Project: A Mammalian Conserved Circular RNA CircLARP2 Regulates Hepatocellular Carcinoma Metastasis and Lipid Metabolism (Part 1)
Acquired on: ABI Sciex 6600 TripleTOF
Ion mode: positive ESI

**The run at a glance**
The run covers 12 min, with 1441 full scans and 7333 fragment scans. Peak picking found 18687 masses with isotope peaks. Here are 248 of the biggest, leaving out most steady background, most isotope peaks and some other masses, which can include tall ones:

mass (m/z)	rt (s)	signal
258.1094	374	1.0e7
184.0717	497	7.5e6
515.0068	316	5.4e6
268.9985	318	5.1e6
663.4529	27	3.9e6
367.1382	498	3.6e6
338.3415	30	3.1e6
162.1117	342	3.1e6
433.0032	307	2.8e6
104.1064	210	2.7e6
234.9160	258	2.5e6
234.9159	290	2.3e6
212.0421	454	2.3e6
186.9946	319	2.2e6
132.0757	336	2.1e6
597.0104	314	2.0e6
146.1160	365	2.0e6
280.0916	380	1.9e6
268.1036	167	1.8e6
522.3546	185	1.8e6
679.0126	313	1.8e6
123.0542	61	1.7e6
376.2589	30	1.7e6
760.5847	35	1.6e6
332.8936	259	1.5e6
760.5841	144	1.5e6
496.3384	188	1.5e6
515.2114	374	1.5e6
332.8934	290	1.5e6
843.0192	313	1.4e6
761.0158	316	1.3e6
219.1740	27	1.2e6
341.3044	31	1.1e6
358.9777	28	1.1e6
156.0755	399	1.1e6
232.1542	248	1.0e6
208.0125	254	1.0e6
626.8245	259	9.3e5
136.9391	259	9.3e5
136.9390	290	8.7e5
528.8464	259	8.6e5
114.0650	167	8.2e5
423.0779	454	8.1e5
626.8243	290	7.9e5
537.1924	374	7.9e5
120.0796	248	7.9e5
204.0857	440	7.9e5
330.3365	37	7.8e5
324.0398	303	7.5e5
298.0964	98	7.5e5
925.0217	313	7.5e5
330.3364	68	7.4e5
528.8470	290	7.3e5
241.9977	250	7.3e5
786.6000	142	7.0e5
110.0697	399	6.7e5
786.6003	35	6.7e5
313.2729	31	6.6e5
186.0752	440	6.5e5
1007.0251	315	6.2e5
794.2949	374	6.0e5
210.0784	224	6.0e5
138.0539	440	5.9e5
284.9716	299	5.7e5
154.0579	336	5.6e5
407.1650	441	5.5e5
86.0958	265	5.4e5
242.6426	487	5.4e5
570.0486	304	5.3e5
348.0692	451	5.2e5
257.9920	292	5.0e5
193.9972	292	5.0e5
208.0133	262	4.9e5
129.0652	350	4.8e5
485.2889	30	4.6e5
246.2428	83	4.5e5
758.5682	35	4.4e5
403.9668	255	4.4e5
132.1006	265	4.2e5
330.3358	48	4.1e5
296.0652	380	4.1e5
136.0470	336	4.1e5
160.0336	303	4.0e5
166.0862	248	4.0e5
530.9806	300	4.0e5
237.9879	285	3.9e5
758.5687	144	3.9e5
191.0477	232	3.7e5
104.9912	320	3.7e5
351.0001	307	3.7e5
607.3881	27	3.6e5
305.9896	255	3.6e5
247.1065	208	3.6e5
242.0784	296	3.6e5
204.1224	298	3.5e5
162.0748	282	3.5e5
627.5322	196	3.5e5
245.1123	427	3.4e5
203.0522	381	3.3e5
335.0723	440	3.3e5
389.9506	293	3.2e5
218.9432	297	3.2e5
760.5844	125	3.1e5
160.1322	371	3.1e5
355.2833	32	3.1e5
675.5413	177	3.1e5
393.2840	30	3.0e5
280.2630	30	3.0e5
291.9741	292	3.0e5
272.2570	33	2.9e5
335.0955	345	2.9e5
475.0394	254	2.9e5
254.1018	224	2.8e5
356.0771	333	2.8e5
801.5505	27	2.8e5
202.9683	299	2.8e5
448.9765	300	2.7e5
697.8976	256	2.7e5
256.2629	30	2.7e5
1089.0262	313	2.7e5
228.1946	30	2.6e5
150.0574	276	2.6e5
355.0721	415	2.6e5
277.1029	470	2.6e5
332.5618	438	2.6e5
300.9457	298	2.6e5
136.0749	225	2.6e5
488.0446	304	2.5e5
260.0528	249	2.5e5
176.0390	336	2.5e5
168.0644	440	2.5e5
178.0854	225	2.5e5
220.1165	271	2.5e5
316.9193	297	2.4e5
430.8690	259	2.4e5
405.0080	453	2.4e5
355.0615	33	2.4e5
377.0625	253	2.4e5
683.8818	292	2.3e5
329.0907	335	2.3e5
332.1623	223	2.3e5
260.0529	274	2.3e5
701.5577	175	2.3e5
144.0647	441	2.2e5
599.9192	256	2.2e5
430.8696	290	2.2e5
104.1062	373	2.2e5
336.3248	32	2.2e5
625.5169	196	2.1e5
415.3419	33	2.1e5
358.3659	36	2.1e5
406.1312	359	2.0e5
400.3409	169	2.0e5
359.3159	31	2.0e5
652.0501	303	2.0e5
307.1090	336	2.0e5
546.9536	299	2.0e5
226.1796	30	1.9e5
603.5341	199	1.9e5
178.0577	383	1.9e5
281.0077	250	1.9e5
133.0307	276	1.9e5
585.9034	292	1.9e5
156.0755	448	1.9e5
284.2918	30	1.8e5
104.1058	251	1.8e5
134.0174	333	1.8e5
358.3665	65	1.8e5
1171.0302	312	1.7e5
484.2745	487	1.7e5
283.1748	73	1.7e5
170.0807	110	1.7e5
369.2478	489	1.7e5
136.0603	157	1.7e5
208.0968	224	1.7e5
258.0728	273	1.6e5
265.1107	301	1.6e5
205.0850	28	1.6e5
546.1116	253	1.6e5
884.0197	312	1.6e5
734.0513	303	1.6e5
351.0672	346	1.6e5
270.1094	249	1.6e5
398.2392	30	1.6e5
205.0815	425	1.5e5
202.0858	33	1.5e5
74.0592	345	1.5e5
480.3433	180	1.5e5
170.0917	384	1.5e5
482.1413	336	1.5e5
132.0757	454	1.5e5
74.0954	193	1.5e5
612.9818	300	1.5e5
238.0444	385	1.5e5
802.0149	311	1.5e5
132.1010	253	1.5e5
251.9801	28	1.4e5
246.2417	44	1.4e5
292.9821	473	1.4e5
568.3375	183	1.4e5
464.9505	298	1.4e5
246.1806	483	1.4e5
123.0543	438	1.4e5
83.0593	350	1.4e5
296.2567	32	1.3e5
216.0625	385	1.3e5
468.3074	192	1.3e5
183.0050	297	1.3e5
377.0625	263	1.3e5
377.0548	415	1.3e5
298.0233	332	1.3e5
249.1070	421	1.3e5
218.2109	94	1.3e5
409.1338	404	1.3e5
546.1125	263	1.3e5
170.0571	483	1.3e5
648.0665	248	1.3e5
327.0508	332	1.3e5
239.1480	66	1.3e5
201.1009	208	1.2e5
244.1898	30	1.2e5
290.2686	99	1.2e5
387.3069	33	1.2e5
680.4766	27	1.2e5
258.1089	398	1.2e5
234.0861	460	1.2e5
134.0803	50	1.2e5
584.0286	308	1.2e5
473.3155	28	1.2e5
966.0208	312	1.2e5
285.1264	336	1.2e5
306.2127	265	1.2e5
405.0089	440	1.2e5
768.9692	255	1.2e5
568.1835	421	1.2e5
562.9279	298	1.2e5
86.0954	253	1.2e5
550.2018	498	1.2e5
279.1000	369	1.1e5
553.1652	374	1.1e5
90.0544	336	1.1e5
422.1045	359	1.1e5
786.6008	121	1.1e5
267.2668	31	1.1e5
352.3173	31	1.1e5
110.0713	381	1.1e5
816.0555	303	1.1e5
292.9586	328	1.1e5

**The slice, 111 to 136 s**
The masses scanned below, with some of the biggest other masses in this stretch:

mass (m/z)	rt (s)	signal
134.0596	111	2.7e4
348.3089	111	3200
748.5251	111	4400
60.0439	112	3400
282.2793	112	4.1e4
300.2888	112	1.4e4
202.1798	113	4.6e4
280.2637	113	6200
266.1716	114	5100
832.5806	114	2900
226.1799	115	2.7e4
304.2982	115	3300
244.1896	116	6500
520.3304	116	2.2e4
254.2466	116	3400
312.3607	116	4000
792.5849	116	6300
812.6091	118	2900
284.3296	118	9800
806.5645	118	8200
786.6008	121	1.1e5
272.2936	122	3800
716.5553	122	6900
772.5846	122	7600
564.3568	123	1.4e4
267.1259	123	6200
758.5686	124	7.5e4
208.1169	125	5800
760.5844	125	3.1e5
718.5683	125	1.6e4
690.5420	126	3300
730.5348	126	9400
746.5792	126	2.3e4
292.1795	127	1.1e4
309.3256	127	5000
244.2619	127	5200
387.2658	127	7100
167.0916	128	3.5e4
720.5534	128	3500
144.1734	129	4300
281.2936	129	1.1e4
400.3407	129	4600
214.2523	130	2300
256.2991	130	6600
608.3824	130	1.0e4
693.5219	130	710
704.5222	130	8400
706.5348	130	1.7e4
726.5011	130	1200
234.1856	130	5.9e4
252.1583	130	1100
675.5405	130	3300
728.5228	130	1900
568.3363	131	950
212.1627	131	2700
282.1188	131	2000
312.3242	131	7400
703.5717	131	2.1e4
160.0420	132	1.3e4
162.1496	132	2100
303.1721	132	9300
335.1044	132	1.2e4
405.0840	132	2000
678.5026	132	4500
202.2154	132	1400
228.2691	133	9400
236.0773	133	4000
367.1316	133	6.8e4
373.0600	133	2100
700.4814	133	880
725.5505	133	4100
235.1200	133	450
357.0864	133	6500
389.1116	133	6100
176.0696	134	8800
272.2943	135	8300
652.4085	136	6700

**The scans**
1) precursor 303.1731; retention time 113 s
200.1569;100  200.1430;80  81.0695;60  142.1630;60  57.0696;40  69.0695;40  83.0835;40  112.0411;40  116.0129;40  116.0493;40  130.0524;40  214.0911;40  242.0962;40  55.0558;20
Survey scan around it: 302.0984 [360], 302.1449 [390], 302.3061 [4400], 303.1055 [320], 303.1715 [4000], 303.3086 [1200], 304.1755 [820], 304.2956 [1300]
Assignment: By mass alone: 69.0695 C5H9+, 57.0696 C4H9+.

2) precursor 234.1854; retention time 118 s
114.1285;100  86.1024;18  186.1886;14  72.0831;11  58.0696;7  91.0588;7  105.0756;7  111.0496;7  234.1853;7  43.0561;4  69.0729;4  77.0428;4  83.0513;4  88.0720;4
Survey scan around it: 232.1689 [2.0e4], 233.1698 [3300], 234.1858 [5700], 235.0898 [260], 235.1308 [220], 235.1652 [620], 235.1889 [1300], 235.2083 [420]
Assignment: By mass alone: 114.1285 C7H16N+. Ranked ion formulas (unconfirmed): C15H24NO+ 0.13.

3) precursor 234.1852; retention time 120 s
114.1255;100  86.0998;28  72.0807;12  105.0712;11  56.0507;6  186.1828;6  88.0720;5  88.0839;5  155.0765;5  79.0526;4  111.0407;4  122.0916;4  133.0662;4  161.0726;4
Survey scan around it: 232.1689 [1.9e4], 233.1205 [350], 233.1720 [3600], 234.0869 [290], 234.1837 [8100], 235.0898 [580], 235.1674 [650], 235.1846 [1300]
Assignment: Best ion formula, uncertain: C15H24NO+. The call may need more than this one scan. Much of the strong signal is not assigned to this ion.

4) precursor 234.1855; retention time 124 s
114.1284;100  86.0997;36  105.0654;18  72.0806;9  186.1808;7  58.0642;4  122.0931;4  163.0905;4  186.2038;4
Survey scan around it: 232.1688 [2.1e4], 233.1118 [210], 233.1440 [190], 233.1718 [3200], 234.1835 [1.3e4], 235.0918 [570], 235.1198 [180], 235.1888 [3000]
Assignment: By mass alone: 114.1284 C7H16N+, 72.0806 C4H10N+.

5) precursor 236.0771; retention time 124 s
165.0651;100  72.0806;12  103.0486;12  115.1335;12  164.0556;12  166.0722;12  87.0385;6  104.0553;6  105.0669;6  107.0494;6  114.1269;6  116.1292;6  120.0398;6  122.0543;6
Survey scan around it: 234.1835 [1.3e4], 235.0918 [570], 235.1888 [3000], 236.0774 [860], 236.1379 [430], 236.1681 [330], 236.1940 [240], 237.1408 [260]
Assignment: Best ion formula, uncertain: C9H10N5O3+. The call may need more than this one scan. The spectrum may be mixed.
Annotated peaks:
m/z 166.0722 C6H8N5O+ loss of C3H2O2
m/z 165.0651 C8H9N2O2+ loss of CHN3O
m/z 164.0556 C6H6N5O+ loss of C3H4O2
Candidates for C9H9N5O3 [M+H]+, with the chance of each:
2-amino-6-(1-hydroxy-2-oxopropyl)-3H-pteridin-4-one, CC(=O)C(O)c1cnc2nc(N)[nH]c(=O)c2n1 (0.18)
something else (0.82)

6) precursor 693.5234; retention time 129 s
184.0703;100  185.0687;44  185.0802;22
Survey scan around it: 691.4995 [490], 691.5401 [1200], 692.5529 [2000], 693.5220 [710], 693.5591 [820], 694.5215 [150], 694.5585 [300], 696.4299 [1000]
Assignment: Ion formula C37H75NO8P+; adduct and structure open. The selected precursor is its M+1 isotope peak. The spectrum may be mixed.

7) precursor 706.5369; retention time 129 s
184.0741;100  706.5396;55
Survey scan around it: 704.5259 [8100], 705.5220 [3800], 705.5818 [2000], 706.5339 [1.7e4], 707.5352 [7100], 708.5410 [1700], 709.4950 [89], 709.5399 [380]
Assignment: PC 30:0, C38H76NO8P, [M+H]+; phosphatidylcholine by its class-specific fragments.

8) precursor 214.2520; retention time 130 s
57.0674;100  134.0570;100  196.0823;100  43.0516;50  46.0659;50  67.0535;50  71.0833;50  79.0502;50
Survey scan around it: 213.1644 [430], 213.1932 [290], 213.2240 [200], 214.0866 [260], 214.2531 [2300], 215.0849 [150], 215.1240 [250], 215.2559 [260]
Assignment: Likely formula C14H31N ([M+H]+, ion C14H32N+). Much of the strong signal is not assigned to this ion.

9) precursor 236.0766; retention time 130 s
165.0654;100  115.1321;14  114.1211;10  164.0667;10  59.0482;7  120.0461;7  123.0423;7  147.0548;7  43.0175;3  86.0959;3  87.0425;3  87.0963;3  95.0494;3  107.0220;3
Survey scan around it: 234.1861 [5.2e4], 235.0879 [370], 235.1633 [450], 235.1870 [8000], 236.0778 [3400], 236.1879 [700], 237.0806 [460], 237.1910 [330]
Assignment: By mass alone: 59.0482 C3H7O+.

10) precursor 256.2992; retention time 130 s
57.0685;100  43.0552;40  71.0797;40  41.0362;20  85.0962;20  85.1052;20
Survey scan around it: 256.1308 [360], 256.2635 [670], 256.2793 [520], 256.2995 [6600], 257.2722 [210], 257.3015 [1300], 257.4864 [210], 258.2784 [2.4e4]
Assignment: By mass alone: 57.0685 C4H9+, 43.0552 C3H7+.

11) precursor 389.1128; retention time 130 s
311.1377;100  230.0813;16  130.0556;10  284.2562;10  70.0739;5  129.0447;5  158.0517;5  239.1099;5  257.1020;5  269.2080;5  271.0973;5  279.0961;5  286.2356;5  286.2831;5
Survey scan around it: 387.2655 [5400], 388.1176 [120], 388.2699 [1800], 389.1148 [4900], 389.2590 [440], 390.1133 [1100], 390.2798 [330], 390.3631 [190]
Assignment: Tentatively COC(=O)C(NC(=O)Cc1ccccc1)C1NC(C(=O)O)C(C)(C)S1 (C17H22N2O5S, [M+Na]+).
Annotated peaks:
m/z 311.1377 C16H20N2NaO3+ loss of CH2O2S
m/z 239.1099 C13H19O2S+ loss of C4H3N2NaO3
Candidates for C17H22N2O5S [M+Na]+, with the chance of each:
COC(=O)C(NC(=O)Cc1ccccc1)C1NC(C(=O)O)C(C)(C)S1 (0.66)
something else (0.34)

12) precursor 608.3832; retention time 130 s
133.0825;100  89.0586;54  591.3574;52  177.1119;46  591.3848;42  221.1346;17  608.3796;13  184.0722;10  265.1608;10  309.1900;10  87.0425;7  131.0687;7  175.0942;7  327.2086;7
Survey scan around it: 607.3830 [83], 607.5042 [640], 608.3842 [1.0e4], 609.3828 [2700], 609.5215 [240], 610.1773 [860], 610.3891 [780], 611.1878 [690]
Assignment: Ion formula C26H58NO14+; adduct and structure open.
Annotated peaks:
m/z 608.3796 C26H58NO14+ precursor
m/z 591.3574 C26H55O14+ loss of NH3
m/z 327.2086 C25H27+
m/z 309.1900 C14H29O7+
m/z 265.1608 C19H21O+
m/z 177.1119 C8H17O4+
m/z 131.0687 C6H11O3+
m/z 89.0586 C4H9O2+
m/z 87.0425 C4H7O2+

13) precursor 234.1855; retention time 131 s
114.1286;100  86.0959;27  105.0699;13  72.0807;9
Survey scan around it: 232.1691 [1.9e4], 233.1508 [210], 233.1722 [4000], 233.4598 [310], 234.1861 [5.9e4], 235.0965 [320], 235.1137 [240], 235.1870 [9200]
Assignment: Ranked ion formulas (unconfirmed): C15H24NO+ 0.87. If right, neutral C15H23NO, [M+H]+. If C15H24NO+: peaks explained: 114.1286 C7H16N+, 105.0699 C8H9+, 86.0959 C5H12N+, 72.0807 C4H10N+.

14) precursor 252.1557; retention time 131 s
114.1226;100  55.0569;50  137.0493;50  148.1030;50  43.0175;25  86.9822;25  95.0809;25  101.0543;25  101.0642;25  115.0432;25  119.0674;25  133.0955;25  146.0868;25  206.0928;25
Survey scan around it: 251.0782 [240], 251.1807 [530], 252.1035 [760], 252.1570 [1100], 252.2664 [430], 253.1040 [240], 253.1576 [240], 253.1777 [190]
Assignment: Best ion formula, uncertain: C12H23NNaO3+. Another ion of the same compound would help confirm this. Much of the strong signal is not assigned to this ion. The spectrum may be mixed.

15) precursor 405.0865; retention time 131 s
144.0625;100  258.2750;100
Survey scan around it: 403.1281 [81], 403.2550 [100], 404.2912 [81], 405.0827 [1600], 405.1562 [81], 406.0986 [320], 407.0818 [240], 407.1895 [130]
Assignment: Appears at about the same time as scan 11, and the two masses fit one molecule, C17H22N2O5S, as [M+Na]+ there and [M+K]+ here. The ion is then C17H22KN2O5S+.

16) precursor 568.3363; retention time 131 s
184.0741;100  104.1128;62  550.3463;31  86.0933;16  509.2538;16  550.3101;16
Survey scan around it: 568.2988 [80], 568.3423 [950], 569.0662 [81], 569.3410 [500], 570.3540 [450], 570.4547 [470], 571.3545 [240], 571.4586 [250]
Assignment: Ion formula C30H51NO7P+; adduct and structure open. This scan alone may not settle the call.

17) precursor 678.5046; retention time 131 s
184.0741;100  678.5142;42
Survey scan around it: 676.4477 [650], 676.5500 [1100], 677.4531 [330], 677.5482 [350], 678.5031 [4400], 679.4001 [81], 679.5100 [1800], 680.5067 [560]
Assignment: [M+H]+ of PC 28:0, C36H72NO8P.

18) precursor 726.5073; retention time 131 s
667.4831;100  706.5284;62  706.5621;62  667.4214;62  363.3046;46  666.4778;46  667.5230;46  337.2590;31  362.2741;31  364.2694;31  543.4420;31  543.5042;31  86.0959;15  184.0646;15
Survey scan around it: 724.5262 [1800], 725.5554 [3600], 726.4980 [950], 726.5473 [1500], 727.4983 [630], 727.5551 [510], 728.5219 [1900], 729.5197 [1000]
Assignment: Best ion formula, uncertain: C38H74NNaO8P+. Another ion of the same compound would help confirm this.

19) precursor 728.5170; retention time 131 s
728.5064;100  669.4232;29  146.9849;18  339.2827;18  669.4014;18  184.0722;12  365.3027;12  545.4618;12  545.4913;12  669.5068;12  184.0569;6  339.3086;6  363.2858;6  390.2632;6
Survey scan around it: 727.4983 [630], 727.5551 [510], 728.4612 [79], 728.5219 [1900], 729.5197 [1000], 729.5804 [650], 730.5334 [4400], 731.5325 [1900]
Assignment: Ion formula C38H76NNaO8P+; adduct and structure open. Another ion of the same compound would help confirm this.
Annotated peaks:
m/z 184.0569 C6H11NNaO4+
m/z 146.9849 C4H4O4P+

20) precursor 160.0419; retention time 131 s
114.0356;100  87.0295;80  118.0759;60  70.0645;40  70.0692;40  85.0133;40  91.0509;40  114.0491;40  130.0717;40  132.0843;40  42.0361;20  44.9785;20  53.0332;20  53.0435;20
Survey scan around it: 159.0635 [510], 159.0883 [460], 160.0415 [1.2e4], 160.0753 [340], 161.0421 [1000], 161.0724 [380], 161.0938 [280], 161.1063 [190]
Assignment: Best ion formula, uncertain: C6H10NO2S+. Much of the strong signal is not assigned to this ion.

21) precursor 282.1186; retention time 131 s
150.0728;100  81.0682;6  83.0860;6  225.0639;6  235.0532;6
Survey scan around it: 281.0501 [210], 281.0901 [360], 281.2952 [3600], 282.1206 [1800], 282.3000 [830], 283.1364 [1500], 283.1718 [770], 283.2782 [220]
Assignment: Best ion formula, uncertain: C11H16N5O4+. Much of the strong signal is not assigned to this ion.

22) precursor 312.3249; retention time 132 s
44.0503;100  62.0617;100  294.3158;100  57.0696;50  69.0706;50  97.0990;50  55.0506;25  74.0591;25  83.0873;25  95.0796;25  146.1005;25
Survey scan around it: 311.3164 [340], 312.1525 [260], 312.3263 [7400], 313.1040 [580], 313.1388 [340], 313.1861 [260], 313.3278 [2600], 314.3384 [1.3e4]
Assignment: Losses from the precursor: H2O to 294.3158. By mass alone: 74.0591 C3H8NO+, 69.0706 C5H9+, 57.0696 C4H9+, 44.0503 C2H6N+.

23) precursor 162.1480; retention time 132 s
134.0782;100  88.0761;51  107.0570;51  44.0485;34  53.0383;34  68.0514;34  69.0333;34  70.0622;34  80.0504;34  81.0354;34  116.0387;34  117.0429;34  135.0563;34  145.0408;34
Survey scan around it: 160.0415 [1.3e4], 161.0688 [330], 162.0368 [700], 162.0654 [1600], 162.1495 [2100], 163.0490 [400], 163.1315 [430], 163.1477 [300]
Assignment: By mass alone: 88.0761 C4H10NO+, 44.0485 C2H6N+. The spectrum may be mixed.

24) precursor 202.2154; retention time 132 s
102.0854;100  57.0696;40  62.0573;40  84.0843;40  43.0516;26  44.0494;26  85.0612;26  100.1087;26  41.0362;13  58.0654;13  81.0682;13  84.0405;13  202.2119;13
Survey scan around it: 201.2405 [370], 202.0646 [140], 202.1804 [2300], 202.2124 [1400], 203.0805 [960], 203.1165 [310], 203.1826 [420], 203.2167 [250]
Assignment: Ion formula C12H28NO+; adduct and structure open. This scan alone may not settle the call. Much of the strong signal is not assigned to this ion.

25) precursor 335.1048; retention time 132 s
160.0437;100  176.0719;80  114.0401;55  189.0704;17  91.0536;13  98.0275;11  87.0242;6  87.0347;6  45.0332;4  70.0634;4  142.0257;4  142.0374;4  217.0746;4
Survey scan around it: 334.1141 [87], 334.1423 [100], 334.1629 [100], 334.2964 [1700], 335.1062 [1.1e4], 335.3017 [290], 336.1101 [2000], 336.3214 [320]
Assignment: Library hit: Penicillin G; C16H18N2O4S; [M+H]+; S1C2C(N=C(O)Cc3ccccc3)C(=O)N2C(C(=O)O)C1(C)C.
Annotated peaks:
m/z 176.0719 C10H10NO2+ loss of C6H9NO2S
m/z 160.0437 C6H10NO2S+ loss of C10H9NO2
m/z 91.0536 C7H7+ benzyl/tropylium

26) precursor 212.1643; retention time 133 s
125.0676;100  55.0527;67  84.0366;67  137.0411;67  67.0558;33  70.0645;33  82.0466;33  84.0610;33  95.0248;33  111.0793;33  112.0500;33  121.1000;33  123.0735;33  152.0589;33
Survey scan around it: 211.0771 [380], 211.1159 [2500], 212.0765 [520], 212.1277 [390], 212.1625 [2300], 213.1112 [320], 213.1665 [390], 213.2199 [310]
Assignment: Best ion formula, uncertain: C12H22NO2+. Another ion of the same compound would help confirm this. Much of the strong signal is not assigned to this ion.

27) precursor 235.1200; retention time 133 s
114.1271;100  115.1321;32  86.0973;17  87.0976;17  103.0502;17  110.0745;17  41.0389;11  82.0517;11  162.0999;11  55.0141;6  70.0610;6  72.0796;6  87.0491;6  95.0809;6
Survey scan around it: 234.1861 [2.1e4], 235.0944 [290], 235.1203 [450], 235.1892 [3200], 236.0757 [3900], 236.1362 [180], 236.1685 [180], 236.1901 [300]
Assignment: Best ion formula, uncertain: C11H15N4O2+. This scan alone may not settle the call. Much of the strong signal is not assigned to this ion. The spectrum may be mixed.

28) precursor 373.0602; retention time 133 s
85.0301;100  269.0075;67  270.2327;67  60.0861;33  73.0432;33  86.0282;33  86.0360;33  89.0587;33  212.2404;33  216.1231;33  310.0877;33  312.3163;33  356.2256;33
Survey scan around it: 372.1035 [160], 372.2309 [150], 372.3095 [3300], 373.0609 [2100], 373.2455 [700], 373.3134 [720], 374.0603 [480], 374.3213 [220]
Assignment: Elutes with scan 25, and the two masses fit one molecule, C16H18N2O4S, as [M+H]+ there and [M+K]+ here. So this ion is probably C16H18KN2O4S+.

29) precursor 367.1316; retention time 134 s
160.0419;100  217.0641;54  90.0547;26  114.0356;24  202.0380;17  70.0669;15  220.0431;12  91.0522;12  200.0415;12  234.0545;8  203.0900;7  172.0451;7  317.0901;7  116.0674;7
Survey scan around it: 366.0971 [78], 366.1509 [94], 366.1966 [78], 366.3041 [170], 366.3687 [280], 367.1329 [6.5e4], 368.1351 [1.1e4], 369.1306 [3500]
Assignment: Appears at about the same time as scan 11, and the two masses fit one molecule, C17H22N2O5S, as [M+Na]+ there and [M+H]+ here. Tentatively COC(=O)C(NC(=O)Cc1ccccc1)C1NC(C(=O)O)C(C)(C)S1 or a related isomer (C17H22N2O5S, [M+H]+).
Annotated peaks:
m/z 234.0545 C15H8NO2+
m/z 220.0431 C11H10NO2S+ loss of C6H13NO3
m/z 160.0419 C6H10NO2S+
m/z 90.0547 C3H8NO2+
Candidates for C17H22N2O5S [M+H]+, with the chance of each:
COC(=O)C(NC(=O)Cc1ccccc1)C1NC(C(=O)O)C(C)(C)S1 (0.29)
something else (0.71)

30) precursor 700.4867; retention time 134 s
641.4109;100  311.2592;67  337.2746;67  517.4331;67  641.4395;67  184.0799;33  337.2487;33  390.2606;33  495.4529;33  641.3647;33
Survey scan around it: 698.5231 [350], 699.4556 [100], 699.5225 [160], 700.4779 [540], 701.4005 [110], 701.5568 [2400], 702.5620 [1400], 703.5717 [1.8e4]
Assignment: Comes out with scan 17, and together they fit one molecule, C36H72NO8P, as [M+H]+ there and [M+Na]+ here. That would make the ion C36H72NNaO8P+.
Annotated peaks:
m/z 641.4109 C33H63NaO8P+ loss of C3H9N
m/z 337.2746 C21H37O3+
m/z 311.2592 C19H35O3+

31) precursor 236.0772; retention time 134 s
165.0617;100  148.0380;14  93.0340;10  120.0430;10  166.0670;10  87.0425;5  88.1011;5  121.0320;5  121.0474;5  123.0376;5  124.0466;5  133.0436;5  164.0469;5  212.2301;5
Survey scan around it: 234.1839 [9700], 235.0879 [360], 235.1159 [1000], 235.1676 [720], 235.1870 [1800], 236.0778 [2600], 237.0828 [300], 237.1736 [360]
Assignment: Ranked ion formulas (unconfirmed): C9H18NO2S2+ 0.11.

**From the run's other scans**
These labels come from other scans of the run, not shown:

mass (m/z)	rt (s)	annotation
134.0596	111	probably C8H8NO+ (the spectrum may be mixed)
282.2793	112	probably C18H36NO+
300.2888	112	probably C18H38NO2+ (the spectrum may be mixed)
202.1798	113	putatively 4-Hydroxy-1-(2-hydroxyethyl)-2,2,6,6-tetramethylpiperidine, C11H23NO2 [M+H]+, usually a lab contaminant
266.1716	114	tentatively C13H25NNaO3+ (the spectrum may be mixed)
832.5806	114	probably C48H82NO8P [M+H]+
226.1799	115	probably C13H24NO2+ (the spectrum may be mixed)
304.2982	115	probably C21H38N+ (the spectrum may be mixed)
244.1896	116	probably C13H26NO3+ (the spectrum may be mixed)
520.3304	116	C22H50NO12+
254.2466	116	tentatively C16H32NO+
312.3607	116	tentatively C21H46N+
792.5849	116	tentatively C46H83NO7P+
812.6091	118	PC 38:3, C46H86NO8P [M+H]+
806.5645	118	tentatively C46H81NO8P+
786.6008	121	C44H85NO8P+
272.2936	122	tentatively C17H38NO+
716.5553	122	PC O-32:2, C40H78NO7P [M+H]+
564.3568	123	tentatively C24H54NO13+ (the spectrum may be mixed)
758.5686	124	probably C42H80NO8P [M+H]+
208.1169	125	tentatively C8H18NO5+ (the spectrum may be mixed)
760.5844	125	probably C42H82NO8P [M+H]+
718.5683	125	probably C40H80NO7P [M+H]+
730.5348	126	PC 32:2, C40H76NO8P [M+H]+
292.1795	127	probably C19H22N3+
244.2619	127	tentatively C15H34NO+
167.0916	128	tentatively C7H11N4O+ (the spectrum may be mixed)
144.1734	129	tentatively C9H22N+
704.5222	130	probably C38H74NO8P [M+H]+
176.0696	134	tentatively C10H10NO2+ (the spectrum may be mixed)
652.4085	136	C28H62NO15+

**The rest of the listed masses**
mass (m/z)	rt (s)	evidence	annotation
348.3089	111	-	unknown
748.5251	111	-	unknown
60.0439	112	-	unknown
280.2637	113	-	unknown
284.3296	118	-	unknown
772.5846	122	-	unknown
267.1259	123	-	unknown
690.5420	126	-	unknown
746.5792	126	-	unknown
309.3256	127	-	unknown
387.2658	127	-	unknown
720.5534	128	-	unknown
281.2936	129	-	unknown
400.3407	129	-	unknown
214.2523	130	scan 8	probably C14H31N [M+H]+ (the spectrum may be mixed)
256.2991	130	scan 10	unknown
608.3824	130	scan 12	C26H58NO14+
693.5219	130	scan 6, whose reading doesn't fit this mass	unknown
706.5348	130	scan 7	PC 30:0, C38H76NO8P [M+H]+
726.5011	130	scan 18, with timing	probably [M+Na]+ of the molecule that gives 704.5222 (C38H74NO8P)
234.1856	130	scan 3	tentatively C15H24NO+ (the spectrum may be mixed)
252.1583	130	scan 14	tentatively C12H23NNaO3+ (the spectrum may be mixed)
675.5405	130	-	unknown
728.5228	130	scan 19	probably C38H76NNaO8P+
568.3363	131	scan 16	probably C30H51NO7P+
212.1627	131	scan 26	tentatively C12H22NO2+ (the spectrum may be mixed)
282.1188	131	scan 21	tentatively C11H16N5O4+ (the spectrum may be mixed)
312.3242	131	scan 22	unknown
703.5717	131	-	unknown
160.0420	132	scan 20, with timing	C6H10NO2S+, probably an in-source fragment of the molecule that gives 367.1316 (C17H22N2O5S)
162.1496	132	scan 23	unknown
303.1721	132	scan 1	unknown
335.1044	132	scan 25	putatively Penicillin G, C16H18N2O4S [M+H]+
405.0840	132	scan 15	tentatively C17H22KN2O5S+
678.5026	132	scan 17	PC 28:0, C36H72NO8P [M+H]+
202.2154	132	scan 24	probably C12H28NO+ (the spectrum may be mixed)
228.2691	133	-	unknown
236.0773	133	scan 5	tentatively C9H10N5O3+ (the spectrum may be mixed)
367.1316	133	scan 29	tentatively COC(=O)C(NC(=O)Cc1ccccc1)C1NC(C(=O)O)C(C)(C)S1 or an isomer, C17H22N2O5S [M+H]+
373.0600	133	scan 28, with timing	probably [M+K]+ of the molecule that gives 335.1044 (putatively Penicillin G)
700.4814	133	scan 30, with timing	probably [M+Na]+ of the molecule that gives 678.5026 (PC 28:0)
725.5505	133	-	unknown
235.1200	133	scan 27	tentatively C11H15N4O2+ (the spectrum may be mixed)
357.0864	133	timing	probably [M+Na]+ of the molecule that gives 335.1044 (putatively Penicillin G)
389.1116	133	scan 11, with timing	probably [M+Na]+ of the molecule that gives 367.1316 (C17H22N2O5S)
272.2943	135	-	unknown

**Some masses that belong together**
- At 130 s, 2 masses probably come from one molecule, C38H74NO8P: 704.5222 [M+H]+ and 726.5011 [M+Na]+.
- At 132 s, 3 masses probably come from one molecule, putatively Penicillin G (C16H18N2O4S): 335.1044 [M+H]+, 357.0864 [M+Na]+ and 373.0600 [M+K]+.
- At 132 s, 2 masses probably come from one molecule, PC 28:0 (C36H72NO8P): 678.5026 [M+H]+ and 700.4814 [M+Na]+.
- At 133 s, 3 masses probably come from one molecule, tentatively COC(=O)C(NC(=O)Cc1ccccc1)C1NC(C(=O)O)C(C)(C)S1 or an isomer (C17H22N2O5S): 367.1316 [M+H]+, 389.1116 [M+Na]+ and 160.0420 fragment.